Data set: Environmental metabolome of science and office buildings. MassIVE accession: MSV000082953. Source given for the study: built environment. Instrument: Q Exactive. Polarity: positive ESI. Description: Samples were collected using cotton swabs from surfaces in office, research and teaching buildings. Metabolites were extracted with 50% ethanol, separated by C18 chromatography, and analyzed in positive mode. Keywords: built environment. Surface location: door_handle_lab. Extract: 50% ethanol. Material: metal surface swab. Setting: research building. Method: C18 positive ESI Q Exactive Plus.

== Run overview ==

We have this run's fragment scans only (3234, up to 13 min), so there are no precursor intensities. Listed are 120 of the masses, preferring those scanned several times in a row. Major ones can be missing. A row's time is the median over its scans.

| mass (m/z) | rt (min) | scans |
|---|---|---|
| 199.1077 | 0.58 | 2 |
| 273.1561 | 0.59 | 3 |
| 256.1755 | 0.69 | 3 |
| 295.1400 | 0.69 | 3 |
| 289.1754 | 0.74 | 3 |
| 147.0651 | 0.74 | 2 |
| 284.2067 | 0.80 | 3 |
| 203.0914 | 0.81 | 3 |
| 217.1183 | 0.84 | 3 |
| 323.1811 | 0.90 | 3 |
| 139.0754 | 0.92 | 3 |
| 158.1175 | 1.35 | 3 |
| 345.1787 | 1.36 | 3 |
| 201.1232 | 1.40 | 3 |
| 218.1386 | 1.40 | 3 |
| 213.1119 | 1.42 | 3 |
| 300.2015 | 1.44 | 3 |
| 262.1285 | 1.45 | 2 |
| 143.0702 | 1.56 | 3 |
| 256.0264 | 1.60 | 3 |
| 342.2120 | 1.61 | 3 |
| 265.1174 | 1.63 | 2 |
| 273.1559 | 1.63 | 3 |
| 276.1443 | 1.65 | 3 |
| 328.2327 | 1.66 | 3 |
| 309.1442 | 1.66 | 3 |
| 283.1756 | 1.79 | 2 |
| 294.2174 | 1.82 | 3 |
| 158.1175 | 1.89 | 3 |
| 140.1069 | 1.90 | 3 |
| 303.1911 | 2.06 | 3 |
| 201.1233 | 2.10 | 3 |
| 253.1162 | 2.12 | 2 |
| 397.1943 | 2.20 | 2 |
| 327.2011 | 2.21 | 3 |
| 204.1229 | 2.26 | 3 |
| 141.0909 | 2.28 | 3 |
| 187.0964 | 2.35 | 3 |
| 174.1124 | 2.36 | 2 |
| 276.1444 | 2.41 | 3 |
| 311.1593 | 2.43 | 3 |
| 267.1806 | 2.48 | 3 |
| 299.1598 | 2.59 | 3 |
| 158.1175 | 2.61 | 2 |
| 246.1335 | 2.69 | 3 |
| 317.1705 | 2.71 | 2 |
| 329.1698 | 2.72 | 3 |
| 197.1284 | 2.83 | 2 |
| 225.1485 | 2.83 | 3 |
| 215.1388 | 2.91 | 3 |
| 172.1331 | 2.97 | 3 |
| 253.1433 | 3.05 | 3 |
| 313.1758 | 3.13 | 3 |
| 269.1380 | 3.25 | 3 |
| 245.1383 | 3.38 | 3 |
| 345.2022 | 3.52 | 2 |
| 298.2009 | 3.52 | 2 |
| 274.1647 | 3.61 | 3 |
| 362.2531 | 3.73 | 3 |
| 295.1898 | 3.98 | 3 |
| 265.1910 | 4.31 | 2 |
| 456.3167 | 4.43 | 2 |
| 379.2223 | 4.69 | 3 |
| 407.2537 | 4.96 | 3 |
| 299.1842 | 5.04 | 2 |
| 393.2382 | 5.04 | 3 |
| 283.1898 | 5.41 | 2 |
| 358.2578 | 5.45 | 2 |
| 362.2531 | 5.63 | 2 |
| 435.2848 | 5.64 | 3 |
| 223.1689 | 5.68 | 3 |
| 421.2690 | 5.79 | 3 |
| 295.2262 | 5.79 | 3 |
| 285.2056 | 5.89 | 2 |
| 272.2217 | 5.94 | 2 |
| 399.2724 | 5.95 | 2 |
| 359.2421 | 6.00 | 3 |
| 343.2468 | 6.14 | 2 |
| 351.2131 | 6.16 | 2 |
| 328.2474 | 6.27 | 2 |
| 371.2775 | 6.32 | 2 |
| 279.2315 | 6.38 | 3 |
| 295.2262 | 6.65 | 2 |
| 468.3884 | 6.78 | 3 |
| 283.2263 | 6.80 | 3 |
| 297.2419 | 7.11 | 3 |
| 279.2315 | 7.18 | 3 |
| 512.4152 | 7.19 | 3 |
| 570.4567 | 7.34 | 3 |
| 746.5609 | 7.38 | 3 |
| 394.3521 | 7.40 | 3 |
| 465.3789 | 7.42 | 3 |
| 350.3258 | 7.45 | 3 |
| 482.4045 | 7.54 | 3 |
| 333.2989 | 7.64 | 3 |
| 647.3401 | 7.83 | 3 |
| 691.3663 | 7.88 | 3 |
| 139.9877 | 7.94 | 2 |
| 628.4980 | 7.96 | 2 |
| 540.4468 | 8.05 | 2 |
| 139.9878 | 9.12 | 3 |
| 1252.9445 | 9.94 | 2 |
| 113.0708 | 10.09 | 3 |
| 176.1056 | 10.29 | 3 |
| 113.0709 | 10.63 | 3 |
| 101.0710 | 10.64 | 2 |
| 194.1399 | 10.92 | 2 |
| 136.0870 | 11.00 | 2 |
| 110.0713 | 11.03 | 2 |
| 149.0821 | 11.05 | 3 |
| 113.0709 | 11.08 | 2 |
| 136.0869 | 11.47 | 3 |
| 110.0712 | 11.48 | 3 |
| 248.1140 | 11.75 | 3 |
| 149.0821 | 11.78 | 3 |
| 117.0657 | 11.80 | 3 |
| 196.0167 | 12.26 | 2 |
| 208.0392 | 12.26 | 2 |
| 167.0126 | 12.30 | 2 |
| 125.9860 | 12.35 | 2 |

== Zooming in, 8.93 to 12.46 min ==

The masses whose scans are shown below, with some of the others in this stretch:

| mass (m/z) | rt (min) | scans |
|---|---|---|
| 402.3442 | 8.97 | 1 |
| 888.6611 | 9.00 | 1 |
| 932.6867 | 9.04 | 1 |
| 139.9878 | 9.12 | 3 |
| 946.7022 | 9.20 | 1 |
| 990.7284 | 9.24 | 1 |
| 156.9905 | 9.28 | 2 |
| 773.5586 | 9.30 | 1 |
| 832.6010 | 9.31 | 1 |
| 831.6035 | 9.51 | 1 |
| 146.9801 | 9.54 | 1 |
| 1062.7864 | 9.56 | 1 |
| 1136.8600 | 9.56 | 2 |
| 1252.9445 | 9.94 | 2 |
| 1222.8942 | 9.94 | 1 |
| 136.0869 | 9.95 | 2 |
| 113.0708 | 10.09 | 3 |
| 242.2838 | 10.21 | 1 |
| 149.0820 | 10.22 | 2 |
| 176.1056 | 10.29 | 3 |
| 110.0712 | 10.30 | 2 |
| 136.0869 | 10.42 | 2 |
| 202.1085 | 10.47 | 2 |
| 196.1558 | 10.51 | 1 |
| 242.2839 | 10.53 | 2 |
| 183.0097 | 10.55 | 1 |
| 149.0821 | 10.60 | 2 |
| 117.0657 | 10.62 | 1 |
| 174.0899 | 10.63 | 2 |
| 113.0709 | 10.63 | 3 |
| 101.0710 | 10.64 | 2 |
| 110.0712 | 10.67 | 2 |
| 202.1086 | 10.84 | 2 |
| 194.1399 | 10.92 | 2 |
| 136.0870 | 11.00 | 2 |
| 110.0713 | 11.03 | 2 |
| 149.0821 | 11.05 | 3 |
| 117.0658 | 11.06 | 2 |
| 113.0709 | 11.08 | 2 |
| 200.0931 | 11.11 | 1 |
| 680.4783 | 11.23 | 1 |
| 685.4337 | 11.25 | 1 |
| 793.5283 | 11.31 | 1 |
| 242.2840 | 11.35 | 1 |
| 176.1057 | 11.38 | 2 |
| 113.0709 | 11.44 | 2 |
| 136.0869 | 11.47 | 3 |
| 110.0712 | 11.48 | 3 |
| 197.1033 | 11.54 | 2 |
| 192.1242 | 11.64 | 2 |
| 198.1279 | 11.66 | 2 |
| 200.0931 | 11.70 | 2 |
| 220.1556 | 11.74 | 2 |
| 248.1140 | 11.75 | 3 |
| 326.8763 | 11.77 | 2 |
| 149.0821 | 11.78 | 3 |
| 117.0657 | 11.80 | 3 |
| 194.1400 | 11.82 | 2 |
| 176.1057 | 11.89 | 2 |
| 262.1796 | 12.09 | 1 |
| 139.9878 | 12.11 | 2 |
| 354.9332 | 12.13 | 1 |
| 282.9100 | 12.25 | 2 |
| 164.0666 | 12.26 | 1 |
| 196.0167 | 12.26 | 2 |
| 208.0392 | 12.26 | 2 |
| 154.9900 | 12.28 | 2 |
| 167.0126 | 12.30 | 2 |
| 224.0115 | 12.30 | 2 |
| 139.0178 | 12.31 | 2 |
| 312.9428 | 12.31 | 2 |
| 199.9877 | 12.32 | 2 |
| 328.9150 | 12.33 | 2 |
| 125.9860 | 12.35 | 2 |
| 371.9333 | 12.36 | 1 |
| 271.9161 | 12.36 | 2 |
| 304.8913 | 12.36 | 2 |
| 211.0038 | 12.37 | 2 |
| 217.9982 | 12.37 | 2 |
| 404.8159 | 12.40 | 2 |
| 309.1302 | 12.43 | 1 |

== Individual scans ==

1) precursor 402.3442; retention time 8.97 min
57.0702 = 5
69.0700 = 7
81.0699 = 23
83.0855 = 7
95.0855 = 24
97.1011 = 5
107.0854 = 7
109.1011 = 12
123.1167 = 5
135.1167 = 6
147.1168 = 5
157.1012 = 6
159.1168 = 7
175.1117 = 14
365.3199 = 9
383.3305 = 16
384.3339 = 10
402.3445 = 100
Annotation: The ion is C27H45O2+. What was isolated is the M+1 isotope of that ion.

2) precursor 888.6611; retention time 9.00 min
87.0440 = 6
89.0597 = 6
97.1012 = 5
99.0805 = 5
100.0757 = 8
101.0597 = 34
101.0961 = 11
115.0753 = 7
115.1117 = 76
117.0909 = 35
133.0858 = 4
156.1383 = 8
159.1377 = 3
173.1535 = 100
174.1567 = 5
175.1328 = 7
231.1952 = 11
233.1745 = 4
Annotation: Small ions: 173.1535 C10H21O2+, 156.1383 C9H18NO+, 117.0909 C6H13O2+, 115.1117 C7H15O+, 115.0753 C6H11O2+, 101.0961 C6H13O+, 101.0597 C5H9O2+, 100.0757 C5H10NO+, 99.0805 C6H11O+, 97.1012 C7H13+, 89.0597 C4H9O2+, 87.0440 C4H7O2+.

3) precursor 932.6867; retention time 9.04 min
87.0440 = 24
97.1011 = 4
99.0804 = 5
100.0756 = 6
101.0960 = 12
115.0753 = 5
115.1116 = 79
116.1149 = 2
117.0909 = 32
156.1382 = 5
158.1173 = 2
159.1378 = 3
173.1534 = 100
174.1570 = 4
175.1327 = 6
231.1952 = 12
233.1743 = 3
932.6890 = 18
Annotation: Small ions: 173.1534 C10H21O2+, 156.1382 C9H18NO+, 117.0909 C6H13O2+, 115.1116 C7H15O+, 101.0960 C6H13O+, 100.0756 C5H10NO+, 87.0440 C4H7O2+.

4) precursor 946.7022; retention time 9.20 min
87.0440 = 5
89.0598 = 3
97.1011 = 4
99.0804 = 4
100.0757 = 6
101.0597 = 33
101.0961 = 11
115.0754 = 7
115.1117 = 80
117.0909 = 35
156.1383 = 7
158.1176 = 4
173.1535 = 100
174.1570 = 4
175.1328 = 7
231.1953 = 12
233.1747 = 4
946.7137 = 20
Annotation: Small ions: 173.1535 C10H21O2+, 156.1383 C9H18NO+, 117.0909 C6H13O2+, 115.1117 C7H15O+, 115.0754 C6H11O2+, 101.0961 C6H13O+, 101.0597 C5H9O2+, 100.0757 C5H10NO+, 87.0440 C4H7O2+.

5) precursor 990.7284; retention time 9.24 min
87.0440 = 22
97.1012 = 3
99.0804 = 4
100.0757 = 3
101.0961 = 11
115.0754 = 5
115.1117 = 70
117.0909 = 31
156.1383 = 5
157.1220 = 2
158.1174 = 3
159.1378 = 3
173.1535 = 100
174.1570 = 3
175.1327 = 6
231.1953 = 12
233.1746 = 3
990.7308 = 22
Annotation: Small ions: 173.1535 C10H21O2+, 156.1383 C9H18NO+, 117.0909 C6H13O2+, 115.1117 C7H15O+, 115.0754 C6H11O2+, 101.0961 C6H13O+, 87.0440 C4H7O2+.

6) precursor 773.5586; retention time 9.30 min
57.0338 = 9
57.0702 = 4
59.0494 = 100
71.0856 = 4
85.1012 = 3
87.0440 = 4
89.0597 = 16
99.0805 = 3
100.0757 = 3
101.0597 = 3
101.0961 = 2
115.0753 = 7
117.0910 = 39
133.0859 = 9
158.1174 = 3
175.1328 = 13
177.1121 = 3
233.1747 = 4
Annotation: [M+H]+ of C39H80O14; best candidate, uncertain: CC(O)COC(C)COC(C)COC(C)COC(C)COC(C)COC(C)COC(C)COC(C)COC(C)COC(C)COC(C)COC(C)CO. Likely class: Organooxygen compounds.
Structure candidates for C39H80O14 [M+H]+, most likely first: CC(O)COC(C)COC(C)COC(C)COC(C)COC(C)COC(C)COC(C)COC(C)COC(C)COC(C)COC(C)COC(C)CO 59% | not listed 41%
Annotated peaks: 175.1328 C9H19O3+ | 133.0859 C6H13O3+ | 117.0910 C6H13O2+ | 115.0753 C6H11O2+ | 89.0597 C4H9O2+ | 71.0856 C5H11+ | 59.0494 C3H7O+ | 57.0338 C3H5O+

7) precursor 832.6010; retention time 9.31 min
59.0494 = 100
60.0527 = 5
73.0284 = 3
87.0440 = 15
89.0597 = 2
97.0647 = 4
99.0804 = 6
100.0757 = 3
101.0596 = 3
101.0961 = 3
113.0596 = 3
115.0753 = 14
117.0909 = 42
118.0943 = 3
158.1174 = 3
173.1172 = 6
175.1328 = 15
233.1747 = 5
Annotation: Small ions: 173.1172 C9H17O3+, 117.0909 C6H13O2+, 115.0753 C6H11O2+, 99.0804 C6H11O+, 87.0440 C4H7O2+, 59.0494 C3H7O+.

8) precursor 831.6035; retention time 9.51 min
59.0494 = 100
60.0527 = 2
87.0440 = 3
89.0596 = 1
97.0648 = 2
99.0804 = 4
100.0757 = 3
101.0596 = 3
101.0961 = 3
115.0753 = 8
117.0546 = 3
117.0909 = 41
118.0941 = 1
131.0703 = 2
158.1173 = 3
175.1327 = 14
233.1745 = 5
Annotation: [M+H]+ of C42H86O15; best candidate, uncertain: CC(O)COC(C)COC(C)COC(C)COC(C)COC(C)COC(C)COC(C)COC(C)COC(C)COC(C)COC(C)COC(C)COC(C)CO.
Structure candidates for C42H86O15 [M+H]+, most likely first: CC(O)COC(C)COC(C)COC(C)COC(C)COC(C)COC(C)COC(C)COC(C)COC(C)COC(C)COC(C)COC(C)COC(C)CO 53% | not listed 47%
Annotated peaks: 233.1745 C12H25O4+ | 175.1327 C9H19O3+ | 117.0909 C6H13O2+ | 115.0753 C6H11O2+ | 59.0494 C3H7O+

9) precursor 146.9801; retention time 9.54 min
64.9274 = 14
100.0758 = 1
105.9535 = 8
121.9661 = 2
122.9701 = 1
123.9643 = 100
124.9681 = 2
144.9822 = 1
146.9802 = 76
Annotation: Probably not a sample metabolite as such: magnesium adduct ion, MgC2H4N2O2Cl+.

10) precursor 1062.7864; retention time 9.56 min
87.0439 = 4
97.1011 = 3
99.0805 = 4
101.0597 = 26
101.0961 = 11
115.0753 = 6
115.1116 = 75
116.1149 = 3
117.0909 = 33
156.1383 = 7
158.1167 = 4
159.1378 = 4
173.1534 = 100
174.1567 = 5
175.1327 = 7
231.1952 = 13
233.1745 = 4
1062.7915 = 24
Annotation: Small ions: 173.1534 C10H21O2+, 156.1383 C9H18NO+, 117.0909 C6H13O2+, 115.1116 C7H15O+, 115.0753 C6H11O2+, 101.0961 C6H13O+, 101.0597 C5H9O2+.

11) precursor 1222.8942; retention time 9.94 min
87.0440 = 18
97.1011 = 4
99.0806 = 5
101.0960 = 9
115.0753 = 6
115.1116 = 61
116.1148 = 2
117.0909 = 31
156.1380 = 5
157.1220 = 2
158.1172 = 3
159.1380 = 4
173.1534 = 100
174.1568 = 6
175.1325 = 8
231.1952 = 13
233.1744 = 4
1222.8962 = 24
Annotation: Small ions: 173.1534 C10H21O2+, 117.0909 C6H13O2+, 115.1116 C7H15O+, 115.0753 C6H11O2+, 101.0960 C6H13O+, 99.0806 C6H11O+, 87.0440 C4H7O2+.

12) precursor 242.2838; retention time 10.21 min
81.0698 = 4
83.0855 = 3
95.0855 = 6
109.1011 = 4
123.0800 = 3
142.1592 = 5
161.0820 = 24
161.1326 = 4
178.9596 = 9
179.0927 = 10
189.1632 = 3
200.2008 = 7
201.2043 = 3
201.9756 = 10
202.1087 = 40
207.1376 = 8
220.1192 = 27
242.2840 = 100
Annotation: Best ion formula, uncertain: C16H36N+. This spectrum alone may not be enough to confirm it.

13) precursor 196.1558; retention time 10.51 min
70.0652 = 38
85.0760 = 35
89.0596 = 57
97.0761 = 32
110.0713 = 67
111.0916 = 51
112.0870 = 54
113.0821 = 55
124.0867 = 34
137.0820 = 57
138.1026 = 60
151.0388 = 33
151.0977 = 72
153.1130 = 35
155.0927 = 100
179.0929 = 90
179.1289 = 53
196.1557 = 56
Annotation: Best ion formula, uncertain: C9H18N5+.
Annotated peaks: 196.1557 precursor | 179.1289 C9H15N4+ | 153.1130 C7H13N4+ | 151.0977 C7H11N4+ | 138.1026 C7H12N3+ | 137.0820 C6H9N4+ | 124.0867 C6H10N3+ | 113.0821 C4H9N4+ | 112.0870 C5H10N3+ | 111.0916 C6H11N2+ | 110.0713 C5H8N3+ | 97.0761 C5H9N2+ | 85.0760 C4H9N2+ | 70.0652 C4H8N+

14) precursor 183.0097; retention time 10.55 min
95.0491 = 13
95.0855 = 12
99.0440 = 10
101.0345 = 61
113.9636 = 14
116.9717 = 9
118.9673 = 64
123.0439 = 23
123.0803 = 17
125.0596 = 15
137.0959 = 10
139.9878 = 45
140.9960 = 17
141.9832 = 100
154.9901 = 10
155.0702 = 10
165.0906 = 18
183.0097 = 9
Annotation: Small ions: 123.0439 C7H7O2+, 95.0491 C6H7O+.

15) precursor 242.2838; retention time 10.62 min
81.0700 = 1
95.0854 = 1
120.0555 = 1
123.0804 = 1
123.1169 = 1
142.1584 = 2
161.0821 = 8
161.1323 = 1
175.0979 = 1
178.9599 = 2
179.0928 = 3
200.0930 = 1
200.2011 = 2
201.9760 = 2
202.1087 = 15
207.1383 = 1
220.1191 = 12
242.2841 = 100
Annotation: Best ion formula, uncertain: C16H36N+. This spectrum alone may not be enough to confirm it.

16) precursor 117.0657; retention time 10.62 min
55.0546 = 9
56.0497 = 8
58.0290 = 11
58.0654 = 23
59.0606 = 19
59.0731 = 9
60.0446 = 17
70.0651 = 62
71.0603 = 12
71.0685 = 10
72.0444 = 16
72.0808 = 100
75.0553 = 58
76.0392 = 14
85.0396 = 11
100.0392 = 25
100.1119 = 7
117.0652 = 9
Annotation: Ion C4H9N2O2+, likely [M+H]+ of C4H8N2O2; structure open.
Structure candidates for C4H8N2O2 [M+H]+, most likely first: CC(=O)NNC(C)=O 11% | N-Acetylglycinamide, CC(=O)NCC(N)=O 4% | not listed 85%
Annotated peaks: 117.0652 precursor | 100.0392 C4H6NO2+ | 85.0396 C3H5N2O+ | 76.0392 C2H6NO2+ | 75.0553 C2H7N2O+ | 72.0444 C3H6NO+ | 71.0603 C3H7N2+ | 60.0446 C2H6NO+ | 59.0606 C2H7N2+ | 58.0654 C3H8N+ | 58.0290 C2H4NO+ | 56.0497 C3H6N+

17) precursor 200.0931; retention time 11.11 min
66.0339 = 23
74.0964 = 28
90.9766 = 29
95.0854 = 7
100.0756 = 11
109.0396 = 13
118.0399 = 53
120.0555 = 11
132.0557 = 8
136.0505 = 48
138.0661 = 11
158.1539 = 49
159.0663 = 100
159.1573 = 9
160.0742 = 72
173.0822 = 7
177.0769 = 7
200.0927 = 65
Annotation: Best ion formula, uncertain: C10H10N5+.
Annotated peaks: 200.0927 precursor | 173.0822 C9H9N4+ | 160.0742 C8H8N4+• | 159.0663 C8H7N4+ | 132.0557 C7H6N3+ | 120.0555 C6H6N3+ | 118.0399 C6H4N3+ | 66.0339 C4H4N+

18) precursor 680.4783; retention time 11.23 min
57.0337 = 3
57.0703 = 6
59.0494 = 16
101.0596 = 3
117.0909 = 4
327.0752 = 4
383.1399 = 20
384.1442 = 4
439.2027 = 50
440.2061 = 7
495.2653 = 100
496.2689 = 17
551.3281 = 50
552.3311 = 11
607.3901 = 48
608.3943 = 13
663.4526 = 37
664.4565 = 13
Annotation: [M+NH4]+ of C42H63O4P, probably Tris(2,4-di-tert-butylphenyl)phosphate, CC(C)(C)c1ccc(OP(=O)(Oc2ccc(C(C)(C)C)cc2C(C)(C)C)Oc2ccc(C(C)(C)C)cc2C(C)(C)C)c(C(C)(C)C)c1. Likely class: Organic phosphoric acids and derivatives.
Structure candidates for C42H63O4P [M+NH4]+, most likely first: Tris(2,4-di-tert-butylphenyl)phosphate, CC(C)(C)c1ccc(OP(=O)(Oc2ccc(C(C)(C)C)cc2C(C)(C)C)Oc2ccc(C(C)(C)C)cc2C(C)(C)C)c(C(C)(C)C)c1 86% | not listed 14%
Annotated peaks: 663.4526 C42H64O4P+ | 607.3901 C38H56O4P+ | 551.3281 C34H48O4P+ | 495.2653 C30H40O4P+ | 439.2027 C26H32O4P+ | 383.1399 C22H24O4P+ | 59.0494 C3H7O+ | 57.0703 C4H9+ from *C(C)(C)C

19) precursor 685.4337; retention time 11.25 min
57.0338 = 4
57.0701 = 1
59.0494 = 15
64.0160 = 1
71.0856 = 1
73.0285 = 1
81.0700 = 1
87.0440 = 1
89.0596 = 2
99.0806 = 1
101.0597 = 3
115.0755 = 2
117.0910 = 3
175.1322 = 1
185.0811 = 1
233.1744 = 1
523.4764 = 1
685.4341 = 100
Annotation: Appears at about the same time as scan 18, and the two masses fit one molecule, C42H63O4P, as [M+NH4]+ there and [M+Na]+ here. [M+Na]+ of C42H63O4P, probably Tris(2,4-di-tert-butylphenyl)phosphate, CC(C)(C)c1ccc(OP(=O)(Oc2ccc(C(C)(C)C)cc2C(C)(C)C)Oc2ccc(C(C)(C)C)cc2C(C)(C)C)c(C(C)(C)C)c1. Likely class: Organic phosphoric acids and derivatives. Another ion of the same compound would help confirm this.
Annotated peaks: 685.4341 precursor | 99.0806 C6H11O+ | 81.0700 C6H9+ | 71.0856 C5H11+ | 59.0494 C3H7O+ | 57.0701 C4H9+ from *C(C)(C)C | 57.0338 C3H5O+

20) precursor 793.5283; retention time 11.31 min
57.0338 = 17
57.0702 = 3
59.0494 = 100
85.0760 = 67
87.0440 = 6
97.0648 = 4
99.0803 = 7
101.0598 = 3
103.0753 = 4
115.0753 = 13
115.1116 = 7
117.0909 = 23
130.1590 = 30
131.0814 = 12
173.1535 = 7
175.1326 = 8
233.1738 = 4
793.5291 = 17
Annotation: Small ions: 173.1535 C10H21O2+, 131.0814 C5H11N2O2+, 130.1590 C8H20N+, 117.0909 C6H13O2+, 115.1116 C7H15O+, 115.0753 C6H11O2+, 99.0803 C6H11O+, 87.0440 C4H7O2+, 85.0760 C4H9N2+, 59.0494 C3H7O+, 57.0338 C3H5O+.

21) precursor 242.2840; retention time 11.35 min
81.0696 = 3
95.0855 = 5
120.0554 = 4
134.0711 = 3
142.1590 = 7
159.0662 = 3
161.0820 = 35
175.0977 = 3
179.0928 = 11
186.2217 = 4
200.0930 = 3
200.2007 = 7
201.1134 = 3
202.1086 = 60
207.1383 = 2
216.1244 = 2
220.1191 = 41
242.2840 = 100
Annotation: Best ion formula, uncertain: C16H36N+. This spectrum alone may not be enough to confirm it. Much of the strong signal is not assigned to this ion.

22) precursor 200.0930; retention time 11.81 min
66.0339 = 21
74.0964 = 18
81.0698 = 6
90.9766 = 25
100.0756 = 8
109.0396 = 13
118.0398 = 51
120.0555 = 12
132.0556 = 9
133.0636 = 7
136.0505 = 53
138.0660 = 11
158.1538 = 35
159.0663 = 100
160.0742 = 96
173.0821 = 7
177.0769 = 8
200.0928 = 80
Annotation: Best ion formula, uncertain: C10H10N5+.
Annotated peaks: 200.0928 precursor | 173.0821 C9H9N4+ | 160.0742 C8H8N4+• | 159.0663 C8H7N4+ | 132.0556 C7H6N3+ | 120.0555 C6H6N3+ | 118.0398 C6H4N3+ | 66.0339 C4H4N+

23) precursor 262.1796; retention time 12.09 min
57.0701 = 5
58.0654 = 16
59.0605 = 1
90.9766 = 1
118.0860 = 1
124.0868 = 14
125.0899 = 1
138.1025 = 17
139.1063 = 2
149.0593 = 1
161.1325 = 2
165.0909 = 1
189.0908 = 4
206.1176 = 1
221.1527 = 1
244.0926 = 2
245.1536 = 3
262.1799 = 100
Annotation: The ion is C16H24NO2+.

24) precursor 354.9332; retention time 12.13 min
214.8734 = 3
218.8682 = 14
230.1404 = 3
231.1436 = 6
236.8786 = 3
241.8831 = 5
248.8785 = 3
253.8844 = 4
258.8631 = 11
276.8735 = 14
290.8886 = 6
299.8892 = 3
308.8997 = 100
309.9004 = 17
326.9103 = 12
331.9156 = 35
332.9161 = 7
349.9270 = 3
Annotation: Likely inorganic or metal-containing ion.

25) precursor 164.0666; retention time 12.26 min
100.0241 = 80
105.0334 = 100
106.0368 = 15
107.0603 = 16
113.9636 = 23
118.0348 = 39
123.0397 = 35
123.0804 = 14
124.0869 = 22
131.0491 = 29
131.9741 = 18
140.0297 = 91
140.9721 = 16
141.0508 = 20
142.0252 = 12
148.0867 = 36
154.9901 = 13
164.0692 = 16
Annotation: No confident match or formula.

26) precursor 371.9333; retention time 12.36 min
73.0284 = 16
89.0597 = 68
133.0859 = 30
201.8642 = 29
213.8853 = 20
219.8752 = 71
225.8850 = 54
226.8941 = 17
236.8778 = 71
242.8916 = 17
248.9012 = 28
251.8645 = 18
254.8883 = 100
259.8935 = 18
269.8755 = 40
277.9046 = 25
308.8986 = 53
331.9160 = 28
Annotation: Likely inorganic or metal-containing ion.

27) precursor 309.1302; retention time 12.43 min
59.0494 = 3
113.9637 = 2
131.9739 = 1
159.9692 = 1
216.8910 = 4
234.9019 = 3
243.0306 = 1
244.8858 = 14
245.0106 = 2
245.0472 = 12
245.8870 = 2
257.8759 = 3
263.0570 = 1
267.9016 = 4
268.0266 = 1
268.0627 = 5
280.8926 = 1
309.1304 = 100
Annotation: Best ion formula, uncertain: C14H22NaO6+. Another ion of the same compound would help confirm this.

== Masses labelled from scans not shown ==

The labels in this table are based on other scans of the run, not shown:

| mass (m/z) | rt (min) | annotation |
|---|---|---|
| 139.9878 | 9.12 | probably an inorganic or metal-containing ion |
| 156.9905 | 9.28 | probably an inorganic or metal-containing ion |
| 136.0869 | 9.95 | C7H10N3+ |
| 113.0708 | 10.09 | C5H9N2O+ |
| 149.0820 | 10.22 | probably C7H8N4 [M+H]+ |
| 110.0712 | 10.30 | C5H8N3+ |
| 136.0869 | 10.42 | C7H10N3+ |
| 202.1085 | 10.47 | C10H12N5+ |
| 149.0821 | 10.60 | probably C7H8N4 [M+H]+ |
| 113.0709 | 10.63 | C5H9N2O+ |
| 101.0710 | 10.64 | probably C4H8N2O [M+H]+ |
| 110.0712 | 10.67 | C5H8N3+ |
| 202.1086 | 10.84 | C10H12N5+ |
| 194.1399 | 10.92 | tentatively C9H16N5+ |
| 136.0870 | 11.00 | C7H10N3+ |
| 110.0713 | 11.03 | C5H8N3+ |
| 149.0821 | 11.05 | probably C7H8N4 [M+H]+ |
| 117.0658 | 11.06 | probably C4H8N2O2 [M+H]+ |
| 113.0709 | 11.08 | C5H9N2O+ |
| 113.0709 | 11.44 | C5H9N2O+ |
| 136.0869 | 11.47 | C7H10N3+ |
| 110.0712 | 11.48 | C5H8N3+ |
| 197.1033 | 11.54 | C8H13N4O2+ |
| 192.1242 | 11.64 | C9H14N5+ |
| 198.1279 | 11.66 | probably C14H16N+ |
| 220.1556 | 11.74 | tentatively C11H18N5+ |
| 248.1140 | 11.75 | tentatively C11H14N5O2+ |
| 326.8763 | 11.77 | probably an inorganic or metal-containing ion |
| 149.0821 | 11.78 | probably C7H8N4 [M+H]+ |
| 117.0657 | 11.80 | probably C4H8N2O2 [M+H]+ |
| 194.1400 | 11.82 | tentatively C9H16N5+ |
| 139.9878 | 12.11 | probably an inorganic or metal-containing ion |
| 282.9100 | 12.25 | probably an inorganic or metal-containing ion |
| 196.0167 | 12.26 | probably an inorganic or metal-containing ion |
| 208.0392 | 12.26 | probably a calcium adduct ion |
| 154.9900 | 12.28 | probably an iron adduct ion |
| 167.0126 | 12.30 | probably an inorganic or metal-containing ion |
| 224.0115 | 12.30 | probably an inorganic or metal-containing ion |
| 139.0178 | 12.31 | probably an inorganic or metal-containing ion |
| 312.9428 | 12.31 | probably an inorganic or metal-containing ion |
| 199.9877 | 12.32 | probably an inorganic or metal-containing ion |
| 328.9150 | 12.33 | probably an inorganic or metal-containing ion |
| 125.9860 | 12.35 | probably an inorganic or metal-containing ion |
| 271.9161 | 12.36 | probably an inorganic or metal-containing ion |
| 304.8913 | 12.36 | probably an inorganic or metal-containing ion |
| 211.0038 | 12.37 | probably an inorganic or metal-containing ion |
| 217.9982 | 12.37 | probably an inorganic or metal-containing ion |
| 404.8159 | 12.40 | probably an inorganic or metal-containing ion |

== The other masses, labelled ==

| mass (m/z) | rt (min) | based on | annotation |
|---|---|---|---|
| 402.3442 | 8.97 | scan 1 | perhaps an isotope peak of C27H45O2+ |
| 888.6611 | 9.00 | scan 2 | unassigned |
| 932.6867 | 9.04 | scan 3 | unassigned |
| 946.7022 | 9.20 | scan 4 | unassigned |
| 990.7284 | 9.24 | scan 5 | unassigned |
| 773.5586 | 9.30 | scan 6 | tentatively CC(O)COC(C)COC(C)COC(C)COC(C)COC(C)COC(C)COC(C)COC(C)COC(C)COC(C)COC(C)COC(C)CO, C39H80O14 [M+H]+, usually a lab contaminant |
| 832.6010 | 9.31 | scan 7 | unassigned |
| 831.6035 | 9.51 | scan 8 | tentatively CC(O)COC(C)COC(C)COC(C)COC(C)COC(C)COC(C)COC(C)COC(C)COC(C)COC(C)COC(C)COC(C)COC(C)CO, C42H86O15 [M+H]+, usually a lab contaminant |
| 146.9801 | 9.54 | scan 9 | probably a magnesium adduct ion |
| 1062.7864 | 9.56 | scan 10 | unassigned |
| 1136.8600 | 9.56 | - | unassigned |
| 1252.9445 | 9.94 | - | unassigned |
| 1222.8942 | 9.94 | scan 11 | unassigned |
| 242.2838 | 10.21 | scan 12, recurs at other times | tentatively C16H36N+ (perhaps background, or a peak's tail) |
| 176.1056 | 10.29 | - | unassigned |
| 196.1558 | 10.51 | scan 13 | tentatively C9H18N5+ |
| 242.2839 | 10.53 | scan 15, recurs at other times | tentatively C16H36N+ (perhaps background, or a peak's tail) |
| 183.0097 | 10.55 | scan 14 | unassigned |
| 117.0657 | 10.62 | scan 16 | probably C4H8N2O2 [M+H]+ |
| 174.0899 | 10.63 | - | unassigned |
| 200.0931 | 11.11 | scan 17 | tentatively C10H10N5+ |
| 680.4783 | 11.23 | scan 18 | likely Tris(2,4-di-tert-butylphenyl)phosphate, C42H63O4P [M+NH4]+, usually a lab contaminant |
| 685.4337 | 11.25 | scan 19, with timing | probably [M+Na]+ of the molecule that gives 680.4783 (likely Tris(2,4-di-tert-butylphenyl)phosphate), usually a lab contaminant |
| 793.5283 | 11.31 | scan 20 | unassigned |
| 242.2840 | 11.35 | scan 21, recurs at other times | tentatively C16H36N+ (the spectrum may be mixed) (perhaps background, or a peak's tail) |
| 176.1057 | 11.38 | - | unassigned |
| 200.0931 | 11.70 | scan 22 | tentatively C10H10N5+ |
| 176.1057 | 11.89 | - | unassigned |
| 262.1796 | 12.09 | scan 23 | probably C16H24NO2+ |
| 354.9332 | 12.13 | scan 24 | probably an inorganic or metal-containing ion |
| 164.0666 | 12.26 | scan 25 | unassigned |
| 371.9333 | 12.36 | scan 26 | probably an inorganic or metal-containing ion |
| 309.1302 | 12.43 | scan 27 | tentatively C14H22NaO6+ |

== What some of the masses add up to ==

- At 11.23 min, 2 masses probably come from one molecule, likely Tris(2,4-di-tert-butylphenyl)phosphate (C42H63O4P), usually a lab contaminant: 680.4783 [M+NH4]+ and 685.4337 [M+Na]+.